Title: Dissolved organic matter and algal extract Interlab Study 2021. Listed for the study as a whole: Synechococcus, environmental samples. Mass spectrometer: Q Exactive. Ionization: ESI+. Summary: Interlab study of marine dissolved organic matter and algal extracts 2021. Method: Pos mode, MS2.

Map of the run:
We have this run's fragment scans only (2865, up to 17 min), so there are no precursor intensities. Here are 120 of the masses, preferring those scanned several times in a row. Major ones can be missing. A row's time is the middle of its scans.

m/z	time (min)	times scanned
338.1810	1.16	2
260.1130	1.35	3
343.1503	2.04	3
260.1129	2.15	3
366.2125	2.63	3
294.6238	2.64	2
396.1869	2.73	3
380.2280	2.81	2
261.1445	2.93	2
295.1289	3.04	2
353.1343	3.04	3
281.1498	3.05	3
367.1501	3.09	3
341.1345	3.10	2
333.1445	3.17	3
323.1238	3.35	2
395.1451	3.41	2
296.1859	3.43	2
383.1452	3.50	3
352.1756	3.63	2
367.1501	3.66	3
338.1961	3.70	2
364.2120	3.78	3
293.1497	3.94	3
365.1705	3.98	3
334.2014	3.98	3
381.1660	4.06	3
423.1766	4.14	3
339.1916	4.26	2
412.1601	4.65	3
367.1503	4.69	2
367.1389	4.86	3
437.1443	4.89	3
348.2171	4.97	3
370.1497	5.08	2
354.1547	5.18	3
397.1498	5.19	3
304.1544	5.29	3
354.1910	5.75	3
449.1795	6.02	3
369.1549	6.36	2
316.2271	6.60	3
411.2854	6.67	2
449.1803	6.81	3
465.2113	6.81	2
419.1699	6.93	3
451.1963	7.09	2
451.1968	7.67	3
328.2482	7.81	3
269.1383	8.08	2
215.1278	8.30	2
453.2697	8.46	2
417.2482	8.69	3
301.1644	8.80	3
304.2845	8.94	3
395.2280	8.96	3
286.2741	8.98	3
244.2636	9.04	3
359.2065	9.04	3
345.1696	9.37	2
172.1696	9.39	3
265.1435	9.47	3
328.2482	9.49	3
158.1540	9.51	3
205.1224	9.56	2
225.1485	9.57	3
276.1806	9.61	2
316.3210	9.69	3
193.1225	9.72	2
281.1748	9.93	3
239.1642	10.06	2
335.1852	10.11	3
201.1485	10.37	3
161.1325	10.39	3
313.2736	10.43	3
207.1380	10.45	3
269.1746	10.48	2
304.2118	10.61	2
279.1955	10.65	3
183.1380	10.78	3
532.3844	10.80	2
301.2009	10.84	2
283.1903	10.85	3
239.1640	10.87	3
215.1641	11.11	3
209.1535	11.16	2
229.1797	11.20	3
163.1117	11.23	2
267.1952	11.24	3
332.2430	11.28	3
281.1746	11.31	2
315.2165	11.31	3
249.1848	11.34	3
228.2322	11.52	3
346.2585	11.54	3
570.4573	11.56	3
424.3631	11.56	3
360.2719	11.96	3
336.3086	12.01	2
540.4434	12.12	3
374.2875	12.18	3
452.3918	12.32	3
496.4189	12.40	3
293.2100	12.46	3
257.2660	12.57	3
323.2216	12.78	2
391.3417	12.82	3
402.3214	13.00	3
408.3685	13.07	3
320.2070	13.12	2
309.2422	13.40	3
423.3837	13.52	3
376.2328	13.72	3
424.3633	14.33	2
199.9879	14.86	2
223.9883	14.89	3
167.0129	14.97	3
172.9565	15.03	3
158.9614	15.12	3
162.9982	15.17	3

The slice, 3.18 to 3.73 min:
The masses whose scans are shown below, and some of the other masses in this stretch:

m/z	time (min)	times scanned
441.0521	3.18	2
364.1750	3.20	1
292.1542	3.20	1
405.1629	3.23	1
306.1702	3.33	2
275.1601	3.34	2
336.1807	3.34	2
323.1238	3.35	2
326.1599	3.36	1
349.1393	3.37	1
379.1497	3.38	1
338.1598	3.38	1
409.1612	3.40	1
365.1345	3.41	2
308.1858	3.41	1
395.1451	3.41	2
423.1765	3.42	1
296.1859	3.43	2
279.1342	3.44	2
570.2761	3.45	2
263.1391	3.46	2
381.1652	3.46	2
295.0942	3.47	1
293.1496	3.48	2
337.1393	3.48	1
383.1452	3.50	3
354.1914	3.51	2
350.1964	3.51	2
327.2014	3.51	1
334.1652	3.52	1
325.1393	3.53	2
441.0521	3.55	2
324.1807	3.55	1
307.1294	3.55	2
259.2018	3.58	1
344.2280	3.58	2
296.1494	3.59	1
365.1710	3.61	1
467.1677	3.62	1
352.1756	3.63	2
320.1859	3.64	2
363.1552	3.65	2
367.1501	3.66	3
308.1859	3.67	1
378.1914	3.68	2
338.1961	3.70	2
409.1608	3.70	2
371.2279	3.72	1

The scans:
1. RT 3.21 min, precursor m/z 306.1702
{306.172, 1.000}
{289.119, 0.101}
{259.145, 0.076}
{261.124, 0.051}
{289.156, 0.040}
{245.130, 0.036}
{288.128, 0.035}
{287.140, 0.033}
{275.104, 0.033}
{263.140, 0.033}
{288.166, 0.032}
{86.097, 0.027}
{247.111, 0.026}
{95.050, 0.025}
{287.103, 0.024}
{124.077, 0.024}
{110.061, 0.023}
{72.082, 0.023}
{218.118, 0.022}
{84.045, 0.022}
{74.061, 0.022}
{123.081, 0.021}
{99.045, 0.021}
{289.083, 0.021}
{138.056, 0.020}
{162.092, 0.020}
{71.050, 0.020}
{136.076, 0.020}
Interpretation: Ion formula probably C17H24NO4+. The call may need more than this one scan.

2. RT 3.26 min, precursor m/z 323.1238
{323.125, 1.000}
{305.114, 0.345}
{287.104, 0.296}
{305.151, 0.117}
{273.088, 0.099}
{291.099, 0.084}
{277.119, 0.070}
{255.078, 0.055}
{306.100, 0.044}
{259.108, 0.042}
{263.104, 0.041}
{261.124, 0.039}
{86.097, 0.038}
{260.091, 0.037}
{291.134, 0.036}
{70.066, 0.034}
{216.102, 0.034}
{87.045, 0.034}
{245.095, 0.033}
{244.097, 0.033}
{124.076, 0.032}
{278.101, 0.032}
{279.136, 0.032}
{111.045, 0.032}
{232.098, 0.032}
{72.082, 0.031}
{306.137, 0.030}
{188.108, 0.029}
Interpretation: The ion is C15H19N2O6+. (p = 0.99).
Annotated peaks:
  70.066 = C4H8N+
  72.082 = C4H10N+
  86.097 = C5H12N+
  87.045 = C4H7O2+
  111.045 = C6H7O2+
  124.076 = C7H10NO+ (C8H9NO5 lost)
  188.108 = C12H14NO+ (C3H5NO5 lost)
  232.098 = C13H14NO3+ (C2H5NO3 lost)
  244.097 = C14H14NO3+ (CH5NO3 lost)
  245.095 = C13H13N2O3+ (C2H6O3 lost)
  255.078 = C14H11N2O3+
  261.124 = C14H17N2O3+ (CH2O3 lost)
  263.104 = C13H15N2O4+ (C2H4O2 lost)
  273.088 = C14H13N2O4+
  279.136 = C14H19N2O4+ (CO2 lost)
  287.104 = C15H15N2O4+ (2 H2O lost)
  291.099 = C14H15N2O5+ (CH4O lost)
  305.114 = C15H17N2O5+ (H2O lost)
  306.100 = C15H16NO6+ (NH3 lost)
  323.125 = C15H19N2O6+ (precursor)

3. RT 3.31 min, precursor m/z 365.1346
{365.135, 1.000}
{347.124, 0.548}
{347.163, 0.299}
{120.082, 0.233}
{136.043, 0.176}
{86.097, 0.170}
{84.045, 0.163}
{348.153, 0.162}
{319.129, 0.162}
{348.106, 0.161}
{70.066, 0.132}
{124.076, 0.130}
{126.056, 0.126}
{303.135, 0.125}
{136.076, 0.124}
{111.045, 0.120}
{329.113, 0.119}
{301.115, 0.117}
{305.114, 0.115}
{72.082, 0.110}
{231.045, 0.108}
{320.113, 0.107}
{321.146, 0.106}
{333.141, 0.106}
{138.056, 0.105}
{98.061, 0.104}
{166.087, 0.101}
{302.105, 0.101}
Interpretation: Ion formula probably C17H21N2O7+. This scan alone may not settle the call. (p = 0.86).
Annotated peaks:
  70.066 = C4H8N+
  72.082 = C4H10N+
  84.045 = C4H6NO+
  86.097 = C5H12N+
  98.061 = C5H8NO+
  111.045 = C6H7O2+
  120.082 = C8H10N+
  124.076 = C7H10NO+
  126.056 = C6H8NO2+
  136.076 = C8H10NO+
  138.056 = C7H8NO2+
  166.087 = C9H12NO2+ (C8H9NO5 lost)
  302.105 = C16H16NO5+ (CH5NO2 lost)
  321.146 = C16H21N2O5+ (CO2 lost)
  365.135 = C17H21N2O7+ (precursor)

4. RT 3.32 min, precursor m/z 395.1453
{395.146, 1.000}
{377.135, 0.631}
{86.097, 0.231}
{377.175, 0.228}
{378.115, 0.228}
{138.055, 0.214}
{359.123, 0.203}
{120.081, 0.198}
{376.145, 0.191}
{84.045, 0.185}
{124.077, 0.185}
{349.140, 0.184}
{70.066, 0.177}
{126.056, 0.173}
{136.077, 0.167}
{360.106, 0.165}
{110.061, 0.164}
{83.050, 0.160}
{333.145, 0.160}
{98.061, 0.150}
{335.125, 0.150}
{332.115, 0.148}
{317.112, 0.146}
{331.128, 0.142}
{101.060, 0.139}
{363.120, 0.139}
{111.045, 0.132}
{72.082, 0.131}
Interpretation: Ion formula probably C18H23N2O8+. This scan alone may not settle the call. (p = 0.79).
Annotated peaks:
  70.066 = C4H8N+
  72.082 = C4H10N+
  83.050 = C5H7O+
  84.045 = C4H6NO+
  86.097 = C5H12N+
  98.061 = C5H8NO+
  101.060 = C5H9O2+
  110.061 = C6H8NO+
  111.045 = C6H7O2+
  120.081 = C8H10N+
  124.077 = C7H10NO+
  126.056 = C6H8NO2+
  136.077 = C8H10NO+
  138.055 = C7H8NO2+
  317.112 = C13H19NO8+•
  331.128 = C14H21NO8+•
  332.115 = C17H18NO6+ (CH5NO2 lost)
  335.125 = C16H19N2O6+ (C2H4O2 lost)
  395.146 = C18H23N2O8+ (precursor)

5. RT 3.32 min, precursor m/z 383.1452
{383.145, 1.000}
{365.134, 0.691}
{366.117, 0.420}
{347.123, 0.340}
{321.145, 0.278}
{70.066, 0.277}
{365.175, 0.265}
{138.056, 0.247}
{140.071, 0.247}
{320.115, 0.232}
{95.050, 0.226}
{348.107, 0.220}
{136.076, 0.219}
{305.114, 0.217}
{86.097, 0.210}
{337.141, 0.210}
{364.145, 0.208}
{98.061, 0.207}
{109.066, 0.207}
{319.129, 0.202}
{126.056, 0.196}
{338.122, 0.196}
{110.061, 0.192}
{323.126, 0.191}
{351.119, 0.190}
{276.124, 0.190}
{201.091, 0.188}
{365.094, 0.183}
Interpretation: Ion formula probably C17H23N2O8+. Another ion of the same compound would help confirm this. (p = 0.62).
Annotated peaks:
  70.066 = C4H8N+
  86.097 = C5H12N+
  95.050 = C6H7O+
  98.061 = C5H8NO+
  109.066 = C7H9O+
  110.061 = C6H8NO+
  126.056 = C6H8NO2+
  136.076 = C8H10NO+
  138.056 = C7H8NO2+
  140.071 = C7H10NO2+
  276.124 = C15H18NO4+ (C2H5NO4 lost)
  319.129 = C13H21NO8+•
  320.115 = C16H18NO6+ (CH5NO2 lost)
  323.126 = C15H19N2O6+ (C2H4O2 lost)
  337.141 = C16H21N2O6+ (CH2O2 lost)
  383.145 = C17H23N2O8+ (precursor)

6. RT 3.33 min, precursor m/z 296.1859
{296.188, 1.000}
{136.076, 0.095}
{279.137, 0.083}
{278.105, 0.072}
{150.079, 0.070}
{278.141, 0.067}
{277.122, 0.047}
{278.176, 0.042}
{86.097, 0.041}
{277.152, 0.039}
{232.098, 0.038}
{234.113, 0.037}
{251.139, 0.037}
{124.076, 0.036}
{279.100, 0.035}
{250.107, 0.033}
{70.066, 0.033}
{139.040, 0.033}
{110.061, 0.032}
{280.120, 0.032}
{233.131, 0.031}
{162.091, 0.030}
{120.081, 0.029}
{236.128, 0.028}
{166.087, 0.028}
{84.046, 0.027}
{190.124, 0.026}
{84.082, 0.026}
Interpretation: Ion formula probably C16H26NO4+.

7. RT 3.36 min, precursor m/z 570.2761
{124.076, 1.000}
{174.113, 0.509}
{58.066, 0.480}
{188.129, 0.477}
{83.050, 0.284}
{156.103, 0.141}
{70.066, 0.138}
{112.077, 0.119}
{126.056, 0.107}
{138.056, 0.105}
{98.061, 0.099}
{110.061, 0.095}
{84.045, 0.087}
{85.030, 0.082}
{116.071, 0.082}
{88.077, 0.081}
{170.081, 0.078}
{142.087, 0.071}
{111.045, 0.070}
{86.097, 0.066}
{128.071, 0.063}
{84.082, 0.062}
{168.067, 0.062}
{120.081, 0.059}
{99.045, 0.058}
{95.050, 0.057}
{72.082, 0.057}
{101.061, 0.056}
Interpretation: Ion formula probably C24H44NO14+. (p = 0.56).
Annotated peaks:
  58.066 = C3H8N+
  70.066 = C4H8N+
  72.082 = C4H10N+
  83.050 = C5H7O+
  84.045 = C4H6NO+
  84.082 = C5H10N+
  85.030 = C4H5O2+
  86.097 = C5H12N+
  88.077 = C4H10NO+
  95.050 = C6H7O+
  98.061 = C5H8NO+
  99.045 = C5H7O2+
  101.061 = C5H9O2+
  110.061 = C6H8NO+
  111.045 = C6H7O2+
  112.077 = C6H10NO+
  116.071 = C5H10NO2+
  120.081 = C8H10N+
  124.076 = C7H10NO+
  126.056 = C6H8NO2+
  128.071 = C6H10NO2+
  138.056 = C7H8NO2+
  142.087 = C7H12NO2+
  156.103 = C8H14NO2+
  168.067 = C8H10NO3+
  174.113 = C8H16NO3+
  188.129 = C9H18NO3+

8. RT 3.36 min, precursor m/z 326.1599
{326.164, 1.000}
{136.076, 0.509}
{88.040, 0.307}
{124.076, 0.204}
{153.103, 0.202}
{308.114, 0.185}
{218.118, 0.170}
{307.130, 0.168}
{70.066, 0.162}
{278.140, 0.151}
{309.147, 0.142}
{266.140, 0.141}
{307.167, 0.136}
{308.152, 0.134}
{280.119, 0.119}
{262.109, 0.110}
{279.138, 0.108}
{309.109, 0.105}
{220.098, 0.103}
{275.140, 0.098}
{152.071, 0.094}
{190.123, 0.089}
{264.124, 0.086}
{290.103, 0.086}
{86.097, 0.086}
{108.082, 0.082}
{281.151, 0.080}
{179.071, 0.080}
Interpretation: Ion formula probably C16H24NO6+. (p = 0.88).
Annotated peaks:
  70.066 = C4H8N+
  86.097 = C5H12N+
  88.040 = C3H6NO2+
  108.082 = C7H10N+
  124.076 = C7H10NO+
  136.076 = C8H10NO+ (C8H14O5 lost)
  152.071 = C8H10NO2+ (C8H14O4 lost)
  179.071 = C10H11O3+ (C6H13NO3 lost)
  190.123 = C12H16NO+ (C4H8O5 lost)
  220.098 = C12H14NO3+ (C4H10O3 lost)
  262.109 = C14H16NO4+
  264.124 = C14H18NO4+ (C2H6O2 lost)
  266.140 = C14H20NO4+ (C2H4O2 lost)
  278.140 = C15H20NO4+ (CH4O2 lost)
  280.119 = C14H18NO5+ (C2H6O lost)
  308.152 = C16H22NO5+ (H2O lost)
  326.164 = C16H24NO6+ (precursor)

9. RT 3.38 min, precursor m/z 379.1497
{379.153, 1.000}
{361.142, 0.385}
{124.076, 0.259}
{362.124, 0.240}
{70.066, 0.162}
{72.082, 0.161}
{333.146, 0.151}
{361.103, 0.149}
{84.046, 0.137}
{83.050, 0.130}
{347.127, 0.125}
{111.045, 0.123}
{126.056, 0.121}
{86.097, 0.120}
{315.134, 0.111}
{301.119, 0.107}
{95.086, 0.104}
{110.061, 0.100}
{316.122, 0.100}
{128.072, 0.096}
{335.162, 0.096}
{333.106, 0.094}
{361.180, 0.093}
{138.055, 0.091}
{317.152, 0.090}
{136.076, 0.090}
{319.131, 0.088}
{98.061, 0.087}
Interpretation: The ion is C18H23N2O7+. (p = 0.91).
Annotated peaks:
  70.066 = C4H8N+
  72.082 = C4H10N+
  83.050 = C5H7O+
  84.046 = C4H6NO+
  86.097 = C5H12N+
  95.086 = C7H11+
  98.061 = C5H8NO+
  110.061 = C6H8NO+
  111.045 = C6H7O2+
  124.076 = C7H10NO+
  126.056 = C6H8NO2+
  128.072 = C6H10NO2+
  136.076 = C8H10NO+
  138.055 = C7H8NO2+
  301.119 = C16H17N2O4+ (C2H6O3 lost)
  315.134 = C14H21NO7+•
  317.152 = C17H21N2O4+ (CH2O3 lost)
  319.131 = C16H19N2O5+ (C2H4O2 lost)
  333.146 = C17H21N2O5+ (CH2O2 lost)
  335.162 = C17H23N2O5+ (CO2 lost)
  347.127 = C17H19N2O6+ (CH4O lost)
  361.142 = C18H21N2O6+ (H2O lost)
  379.153 = C18H23N2O7+ (precursor)

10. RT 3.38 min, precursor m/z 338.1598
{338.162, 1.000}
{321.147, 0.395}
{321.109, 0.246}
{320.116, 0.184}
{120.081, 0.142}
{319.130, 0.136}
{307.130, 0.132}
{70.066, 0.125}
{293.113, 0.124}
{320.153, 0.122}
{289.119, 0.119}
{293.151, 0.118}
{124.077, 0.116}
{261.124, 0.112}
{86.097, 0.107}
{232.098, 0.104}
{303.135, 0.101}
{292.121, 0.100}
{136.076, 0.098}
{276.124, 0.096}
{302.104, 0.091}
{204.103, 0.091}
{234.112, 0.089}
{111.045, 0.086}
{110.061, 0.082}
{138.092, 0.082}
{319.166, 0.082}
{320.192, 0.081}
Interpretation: Ion formula probably C17H24NO6+.

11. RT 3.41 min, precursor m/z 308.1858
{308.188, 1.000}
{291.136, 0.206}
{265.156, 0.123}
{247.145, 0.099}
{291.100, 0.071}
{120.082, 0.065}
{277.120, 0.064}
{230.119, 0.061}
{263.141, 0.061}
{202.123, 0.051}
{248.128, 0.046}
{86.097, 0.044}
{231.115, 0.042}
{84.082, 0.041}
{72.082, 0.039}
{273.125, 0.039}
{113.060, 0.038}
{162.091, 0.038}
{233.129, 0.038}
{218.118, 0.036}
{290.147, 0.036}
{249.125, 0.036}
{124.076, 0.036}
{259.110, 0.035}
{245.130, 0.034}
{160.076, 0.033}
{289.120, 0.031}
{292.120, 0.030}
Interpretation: Ion formula probably C17H26NO4+. The call may need more than this one scan.

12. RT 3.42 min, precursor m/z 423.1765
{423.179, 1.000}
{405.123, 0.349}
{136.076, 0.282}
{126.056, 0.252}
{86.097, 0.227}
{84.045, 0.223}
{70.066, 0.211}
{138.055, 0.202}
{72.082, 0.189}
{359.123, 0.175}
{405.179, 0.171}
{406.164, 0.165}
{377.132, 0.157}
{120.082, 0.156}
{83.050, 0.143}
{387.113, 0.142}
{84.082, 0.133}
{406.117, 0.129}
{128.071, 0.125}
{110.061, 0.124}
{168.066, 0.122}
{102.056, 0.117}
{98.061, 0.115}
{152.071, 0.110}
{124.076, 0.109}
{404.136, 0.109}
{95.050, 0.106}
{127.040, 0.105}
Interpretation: By mass alone: 168.066 C8H10NO3+, 152.071 C8H10NO2+, 136.076 C8H10NO+, 128.071 C6H10NO2+, 127.040 C6H7O3+, 126.056 C6H8NO2+, 124.076 C7H10NO+, 120.082 C8H10N+, 110.061 C6H8NO+, 102.056 C4H8NO2+, 98.061 C5H8NO+, 95.050 C6H7O+, 84.082 C5H10N+, 84.045 C4H6NO+. Possible markers: 136.076 (tyrosine immonium), 120.082 (phenylalanine immonium), 84.082 (lysine or pipecolate immonium).

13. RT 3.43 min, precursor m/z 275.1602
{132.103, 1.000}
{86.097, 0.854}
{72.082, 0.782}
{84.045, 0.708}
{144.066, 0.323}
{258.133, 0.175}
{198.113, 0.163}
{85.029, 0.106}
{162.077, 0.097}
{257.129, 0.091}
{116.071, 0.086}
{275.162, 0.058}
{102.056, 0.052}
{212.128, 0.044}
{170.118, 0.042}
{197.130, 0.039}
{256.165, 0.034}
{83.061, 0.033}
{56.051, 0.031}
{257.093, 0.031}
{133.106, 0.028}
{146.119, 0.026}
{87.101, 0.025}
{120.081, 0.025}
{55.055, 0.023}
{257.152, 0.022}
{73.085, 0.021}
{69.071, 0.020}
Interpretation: Ion C12H23N2O5+, likely [M+H]+ of C12H22N2O5; structure open. (p = 0.96). Class: Carboxylic acids and derivatives.
Annotated peaks:
  72.082 = C4H10N+
  84.045 = C4H6NO+ (C8H17NO4 lost)
  85.029 = C4H5O2+ (C8H18N2O3 lost)
  86.097 = C5H12N+ (C7H11NO5 lost)
  102.056 = C4H8NO2+ (C8H15NO3 lost)
  116.071 = C5H10NO2+ (C7H13NO3 lost)
  132.103 = C6H14NO2+ (C6H9NO3 lost)
  144.066 = C6H10NO3+ (C6H13NO2 lost)
  162.077 = C6H12NO4+ (C6H11NO lost)
  170.118 = C9H16NO2+ (C3H7NO3 lost)
  198.113 = C10H16NO3+ (C2H7NO2 lost)
  275.162 = C12H23N2O5+ (precursor)
Structure candidates for C12H22N2O5 [M+H]+, most likely first:
  COC(=O)C(N)CCC(=O)NC(CC(C)C)C(=O)O (in silico), p=0.08
  CCC(C)C(NC(=O)CCC(N)C(=O)OC)C(=O)O (in silico), p=0.03
  none of these, p=0.89

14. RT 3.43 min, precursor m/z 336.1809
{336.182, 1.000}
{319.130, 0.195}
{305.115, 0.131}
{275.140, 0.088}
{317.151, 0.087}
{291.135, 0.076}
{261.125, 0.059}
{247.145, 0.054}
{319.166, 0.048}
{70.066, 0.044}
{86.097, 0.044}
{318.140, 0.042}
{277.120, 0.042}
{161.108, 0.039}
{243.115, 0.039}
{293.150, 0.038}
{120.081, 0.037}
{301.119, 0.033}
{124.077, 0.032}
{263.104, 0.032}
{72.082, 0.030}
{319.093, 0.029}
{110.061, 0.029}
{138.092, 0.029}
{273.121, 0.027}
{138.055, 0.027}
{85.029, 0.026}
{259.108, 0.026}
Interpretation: By mass alone: 161.108 C10H13N2+, 138.055 C7H8NO2+, 124.077 C7H10NO+, 120.081 C8H10N+, 110.061 C6H8NO+, 86.097 C5H12N+, 85.029 C4H5O2+. Possible markers: 120.081 (phenylalanine immonium), 86.097 (leucine or isoleucine immonium).

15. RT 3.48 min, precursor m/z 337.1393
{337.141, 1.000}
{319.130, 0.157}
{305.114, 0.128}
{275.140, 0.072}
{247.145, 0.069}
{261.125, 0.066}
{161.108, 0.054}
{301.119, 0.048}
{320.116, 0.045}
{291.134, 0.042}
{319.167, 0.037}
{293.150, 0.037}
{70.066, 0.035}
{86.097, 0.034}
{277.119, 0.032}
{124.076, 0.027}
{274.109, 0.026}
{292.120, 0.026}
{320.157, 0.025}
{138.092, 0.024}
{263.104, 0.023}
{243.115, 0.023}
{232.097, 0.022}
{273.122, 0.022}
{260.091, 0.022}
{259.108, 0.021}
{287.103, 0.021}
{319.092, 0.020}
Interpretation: The ion is C16H21N2O6+. (p = 1.00).
Annotated peaks:
  70.066 = C4H8N+
  86.097 = C5H12N+
  124.076 = C7H10NO+
  138.092 = C8H12NO+ (C8H9NO5 lost)
  161.108 = C10H13N2+ (C6H8O6 lost)
  243.115 = C14H15N2O2+ (C2H6O4 lost)
  247.145 = C14H19N2O2+ (C2H2O4 lost)
  261.125 = C14H17N2O3+ (C2H4O3 lost)
  263.104 = C13H15N2O4+ (C3H6O2 lost)
  273.122 = C12H19NO6+•
  274.109 = C15H16NO4+ (CH5NO2 lost)
  275.140 = C15H19N2O3+ (CH2O3 lost)
  292.120 = C15H18NO5+ (CH3NO lost)
  301.119 = C16H17N2O4+ (2 H2O lost)
  305.114 = C15H17N2O5+ (CH4O lost)
  320.116 = C16H18NO6+ (NH3 lost)
  337.141 = C16H21N2O6+ (precursor)

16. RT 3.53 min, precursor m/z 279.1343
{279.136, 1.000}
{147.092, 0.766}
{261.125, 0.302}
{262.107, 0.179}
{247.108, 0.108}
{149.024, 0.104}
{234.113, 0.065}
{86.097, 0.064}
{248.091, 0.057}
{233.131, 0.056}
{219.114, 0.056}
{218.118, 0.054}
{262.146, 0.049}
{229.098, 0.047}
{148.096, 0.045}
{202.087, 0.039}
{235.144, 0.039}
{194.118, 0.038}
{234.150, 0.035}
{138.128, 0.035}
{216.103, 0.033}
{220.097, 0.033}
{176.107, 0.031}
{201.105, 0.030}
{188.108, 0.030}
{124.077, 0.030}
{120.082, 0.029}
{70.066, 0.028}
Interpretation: Ion C14H19N2O4+, likely [M+H]+ of C14H18N2O4; structure open. (p = 0.76).
Annotated peaks:
  86.097 = C5H12N+ (C9H7NO4 lost)
  138.128 = C9H16N+ (C5H3NO4 lost)
  147.092 = C9H11N2+ (C5H8O4 lost)
  149.024 = C8H5O3+ (C6H14N2O lost)
  194.118 = C11H16NO2+ (C3H3NO2 lost)
  202.087 = C12H12NO2+ (C2H7NO2 lost)
  216.103 = C13H14NO2+ (CH5NO2 lost)
  219.114 = C12H15N2O2+ (C2H4O2 lost)
  229.098 = C13H13N2O2+
  233.131 = C13H17N2O2+ (CH2O2 lost)
  247.108 = C13H15N2O3+ (CH4O lost)
  261.125 = C14H17N2O3+ (H2O lost)
  279.136 = C14H19N2O4+ (precursor)

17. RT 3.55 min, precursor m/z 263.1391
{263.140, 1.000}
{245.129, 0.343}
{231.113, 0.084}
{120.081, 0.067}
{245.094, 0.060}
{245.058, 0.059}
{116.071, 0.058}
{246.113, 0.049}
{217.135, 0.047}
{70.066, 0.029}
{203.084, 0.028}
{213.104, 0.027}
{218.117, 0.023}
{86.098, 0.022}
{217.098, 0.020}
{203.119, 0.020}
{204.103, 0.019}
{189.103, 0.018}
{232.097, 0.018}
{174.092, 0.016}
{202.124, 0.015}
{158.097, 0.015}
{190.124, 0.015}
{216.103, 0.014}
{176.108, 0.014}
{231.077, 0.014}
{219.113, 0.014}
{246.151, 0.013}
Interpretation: The ion is C14H19N2O3+. This scan alone may not settle the call. (p = 0.97).
Annotated peaks:
  70.066 = C4H8N+ (C10H11NO3 lost)
  86.098 = C5H12N+ (C9H7NO3 lost)
  116.071 = C5H10NO2+ (C9H9NO lost)
  120.081 = C8H10N+ (C6H9NO3 lost)
  158.097 = C11H12N+ (C3H7NO3 lost)
  174.092 = C11H12NO+ (C3H7NO2 lost)
  176.108 = C11H14NO+ (C3H5NO2 lost)
  189.103 = C11H13N2O+ (C3H6O2 lost)
  190.124 = C12H16NO+ (C2H3NO2 lost)
  202.124 = C13H16NO+ (CH3NO2 lost)
  203.084 = C11H11N2O2+ (C3H8O lost)
  203.119 = C12H15N2O+ (C2H4O2 lost)
  204.103 = C12H14NO2+ (C2H5NO lost)
  213.104 = C13H13N2O+
  216.103 = C13H14NO2+ (CH5NO lost)
  217.098 = C12H13N2O2+ (C2H6O lost)
  217.135 = C13H17N2O+ (CH2O2 lost)
  245.129 = C14H17N2O2+ (H2O lost)
  263.140 = C14H19N2O3+ (precursor)

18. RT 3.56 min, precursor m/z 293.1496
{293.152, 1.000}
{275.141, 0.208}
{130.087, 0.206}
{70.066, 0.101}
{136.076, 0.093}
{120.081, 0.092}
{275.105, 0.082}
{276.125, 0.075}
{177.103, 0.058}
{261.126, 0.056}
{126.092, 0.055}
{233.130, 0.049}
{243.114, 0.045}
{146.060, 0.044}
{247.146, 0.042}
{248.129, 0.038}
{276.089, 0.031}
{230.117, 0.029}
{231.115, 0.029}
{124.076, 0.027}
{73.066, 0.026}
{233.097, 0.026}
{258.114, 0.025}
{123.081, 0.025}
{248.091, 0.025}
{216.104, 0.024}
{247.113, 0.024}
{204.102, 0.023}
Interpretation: Ion formula probably C15H21N2O4+. (p = 0.84).
Annotated peaks:
  70.066 = C4H8N+
  73.066 = C4H9O+
  120.081 = C8H10N+ (C7H11NO4 lost)
  124.076 = C7H10NO+ (C8H11NO3 lost)
  126.092 = C7H12NO+ (C8H9NO3 lost)
  130.087 = C6H12NO2+ (C9H9NO2 lost)
  136.076 = C8H10NO+ (C7H11NO3 lost)
  146.060 = C9H8NO+ (C6H13NO3 lost)
  177.103 = C10H13N2O+ (C5H8O3 lost)
  204.102 = C12H14NO2+ (C3H7NO2 lost)
  216.104 = C13H14NO2+ (C2H7NO2 lost)
  231.115 = C13H15N2O2+ (C2H6O2 lost)
  233.130 = C13H17N2O2+ (C2H4O2 lost)
  243.114 = C14H15N2O2+
  247.146 = C14H19N2O2+ (CH2O2 lost)
  248.129 = C14H18NO3+ (CH3NO lost)
  258.114 = C15H16NO3+ (H2O + NH3 lost)
  261.126 = C14H17N2O3+ (CH4O lost)
  275.141 = C15H19N2O3+ (H2O lost)
  276.125 = C15H18NO4+ (NH3 lost)
  293.152 = C15H21N2O4+ (precursor)

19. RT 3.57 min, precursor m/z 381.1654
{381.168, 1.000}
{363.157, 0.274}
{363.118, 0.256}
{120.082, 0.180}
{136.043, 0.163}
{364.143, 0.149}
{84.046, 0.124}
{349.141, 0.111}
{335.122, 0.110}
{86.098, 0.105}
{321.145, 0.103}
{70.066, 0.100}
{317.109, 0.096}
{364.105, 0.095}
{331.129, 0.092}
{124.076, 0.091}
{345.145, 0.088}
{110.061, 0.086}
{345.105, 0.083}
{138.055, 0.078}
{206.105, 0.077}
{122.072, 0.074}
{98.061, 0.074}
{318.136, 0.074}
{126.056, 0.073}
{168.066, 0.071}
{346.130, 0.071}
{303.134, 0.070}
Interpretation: Ion formula probably C18H25N2O7+. Another ion of the same compound would help confirm this. (p = 0.81).
Annotated peaks:
  70.066 = C4H8N+
  84.046 = C4H6NO+
  86.098 = C5H12N+
  98.061 = C5H8NO+
  110.061 = C6H8NO+
  120.082 = C8H10N+
  124.076 = C7H10NO+
  126.056 = C6H8NO2+
  138.055 = C7H8NO2+
  168.066 = C8H10NO3+
  206.105 = C11H14N2O2+•
  303.134 = C13H21NO7+•
  318.136 = C17H20NO5+ (CH5NO2 lost)
  349.141 = C17H21N2O6+ (CH4O lost)
  363.157 = C18H23N2O6+ (H2O lost)
  381.168 = C18H25N2O7+ (precursor)

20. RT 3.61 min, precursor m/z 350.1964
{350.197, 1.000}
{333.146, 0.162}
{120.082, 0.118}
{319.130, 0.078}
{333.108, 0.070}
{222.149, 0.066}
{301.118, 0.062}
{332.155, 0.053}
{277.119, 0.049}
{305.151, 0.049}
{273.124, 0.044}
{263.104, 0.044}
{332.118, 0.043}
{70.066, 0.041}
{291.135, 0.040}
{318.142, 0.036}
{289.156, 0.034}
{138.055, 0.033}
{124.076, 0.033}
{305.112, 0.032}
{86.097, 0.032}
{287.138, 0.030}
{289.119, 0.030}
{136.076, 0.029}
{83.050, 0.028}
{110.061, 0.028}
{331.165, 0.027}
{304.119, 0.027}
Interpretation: By mass alone: 138.055 C7H8NO2+, 136.076 C8H10NO+, 124.076 C7H10NO+, 120.082 C8H10N+, 110.061 C6H8NO+, 86.097 C5H12N+, 83.050 C5H7O+. Possible markers: 136.076 (tyrosine immonium), 120.082 (phenylalanine immonium), 86.097 (leucine or isoleucine immonium).

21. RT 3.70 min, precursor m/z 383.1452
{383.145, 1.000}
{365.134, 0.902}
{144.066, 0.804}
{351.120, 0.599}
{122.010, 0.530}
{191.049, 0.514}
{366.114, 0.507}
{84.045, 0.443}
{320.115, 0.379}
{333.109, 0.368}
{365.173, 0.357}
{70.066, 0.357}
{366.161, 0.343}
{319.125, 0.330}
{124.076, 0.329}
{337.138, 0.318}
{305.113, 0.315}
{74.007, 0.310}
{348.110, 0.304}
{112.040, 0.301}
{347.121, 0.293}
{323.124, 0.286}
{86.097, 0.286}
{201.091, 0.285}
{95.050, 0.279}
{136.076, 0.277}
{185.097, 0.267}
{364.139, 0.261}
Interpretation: Neutral losses: H2O + NH3 to 348.110. By mass alone: 144.066 C6H10NO3+, 136.076 C8H10NO+, 124.076 C7H10NO+, 112.040 C5H6NO2+, 95.050 C6H7O+, 86.097 C5H12N+. Possible markers: 136.076 (tyrosine immonium), 86.097 (leucine or isoleucine immonium).

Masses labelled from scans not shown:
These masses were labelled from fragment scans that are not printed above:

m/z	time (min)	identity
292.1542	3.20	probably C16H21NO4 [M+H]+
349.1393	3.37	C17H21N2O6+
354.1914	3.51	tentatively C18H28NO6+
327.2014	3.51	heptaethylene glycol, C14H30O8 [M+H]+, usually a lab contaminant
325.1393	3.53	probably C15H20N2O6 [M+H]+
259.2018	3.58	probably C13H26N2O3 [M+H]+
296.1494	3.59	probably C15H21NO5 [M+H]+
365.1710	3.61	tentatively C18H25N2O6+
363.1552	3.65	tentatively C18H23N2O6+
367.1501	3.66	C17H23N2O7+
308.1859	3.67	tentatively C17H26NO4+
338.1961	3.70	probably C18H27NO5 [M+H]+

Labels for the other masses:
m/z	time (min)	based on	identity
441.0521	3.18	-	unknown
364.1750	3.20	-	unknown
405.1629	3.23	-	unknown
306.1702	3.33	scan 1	tentatively C17H24NO4+
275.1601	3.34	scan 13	probably C12H22N2O5 [M+H]+
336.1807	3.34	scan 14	unknown
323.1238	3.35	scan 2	C15H19N2O6+
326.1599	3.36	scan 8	tentatively C16H24NO6+
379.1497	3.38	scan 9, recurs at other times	C18H23N2O7+ (perhaps background, or a peak's tail)
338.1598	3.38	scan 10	tentatively C17H24NO6+
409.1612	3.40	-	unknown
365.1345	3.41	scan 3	tentatively C17H21N2O7+
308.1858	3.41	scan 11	tentatively C17H26NO4+
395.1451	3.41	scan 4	tentatively C18H23N2O8+
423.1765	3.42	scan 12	unknown
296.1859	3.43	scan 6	tentatively C16H26NO4+
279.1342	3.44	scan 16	probably C14H18N2O4 [M+H]+
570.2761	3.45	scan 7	tentatively C24H44NO14+
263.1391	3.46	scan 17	probably C14H19N2O3+
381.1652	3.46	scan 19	tentatively C18H25N2O7+
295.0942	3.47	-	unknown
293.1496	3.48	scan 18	tentatively C15H21N2O4+
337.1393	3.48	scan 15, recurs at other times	C16H21N2O6+ (perhaps background, or a peak's tail)
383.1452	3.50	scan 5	tentatively C17H23N2O8+
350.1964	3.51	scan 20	unknown
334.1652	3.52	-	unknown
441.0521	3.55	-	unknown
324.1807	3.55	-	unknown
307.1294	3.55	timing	probably [M+H-H2O]+ of the molecule that gives 325.1393 (C15H20N2O6)
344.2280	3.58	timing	probably [M+NH4]+ of the molecule that gives 327.2014 (heptaethylene glycol), usually a lab contaminant
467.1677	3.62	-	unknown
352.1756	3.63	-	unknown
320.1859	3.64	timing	probably [M+H-H2O]+ of the molecule that gives 338.1961 (C18H27NO5)
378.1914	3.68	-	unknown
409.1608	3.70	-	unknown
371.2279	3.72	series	probably a PEG-type polymer or detergent, one of a series 44.026 Da apart in neutral mass

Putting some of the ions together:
- At 3.51 min, 2 masses probably come from one molecule, heptaethylene glycol (C14H30O8), usually a lab contaminant: 327.2014 [M+H]+ and 344.2280 [M+NH4]+.
- At 3.53 min, 2 masses probably come from one molecule, C15H20N2O6: 325.1393 [M+H]+ and 307.1294 [M+H-H2O]+.
- At 3.70 min, 2 masses probably come from one molecule, C18H27NO5: 338.1961 [M+H]+ and 320.1859 [M+H-H2O]+.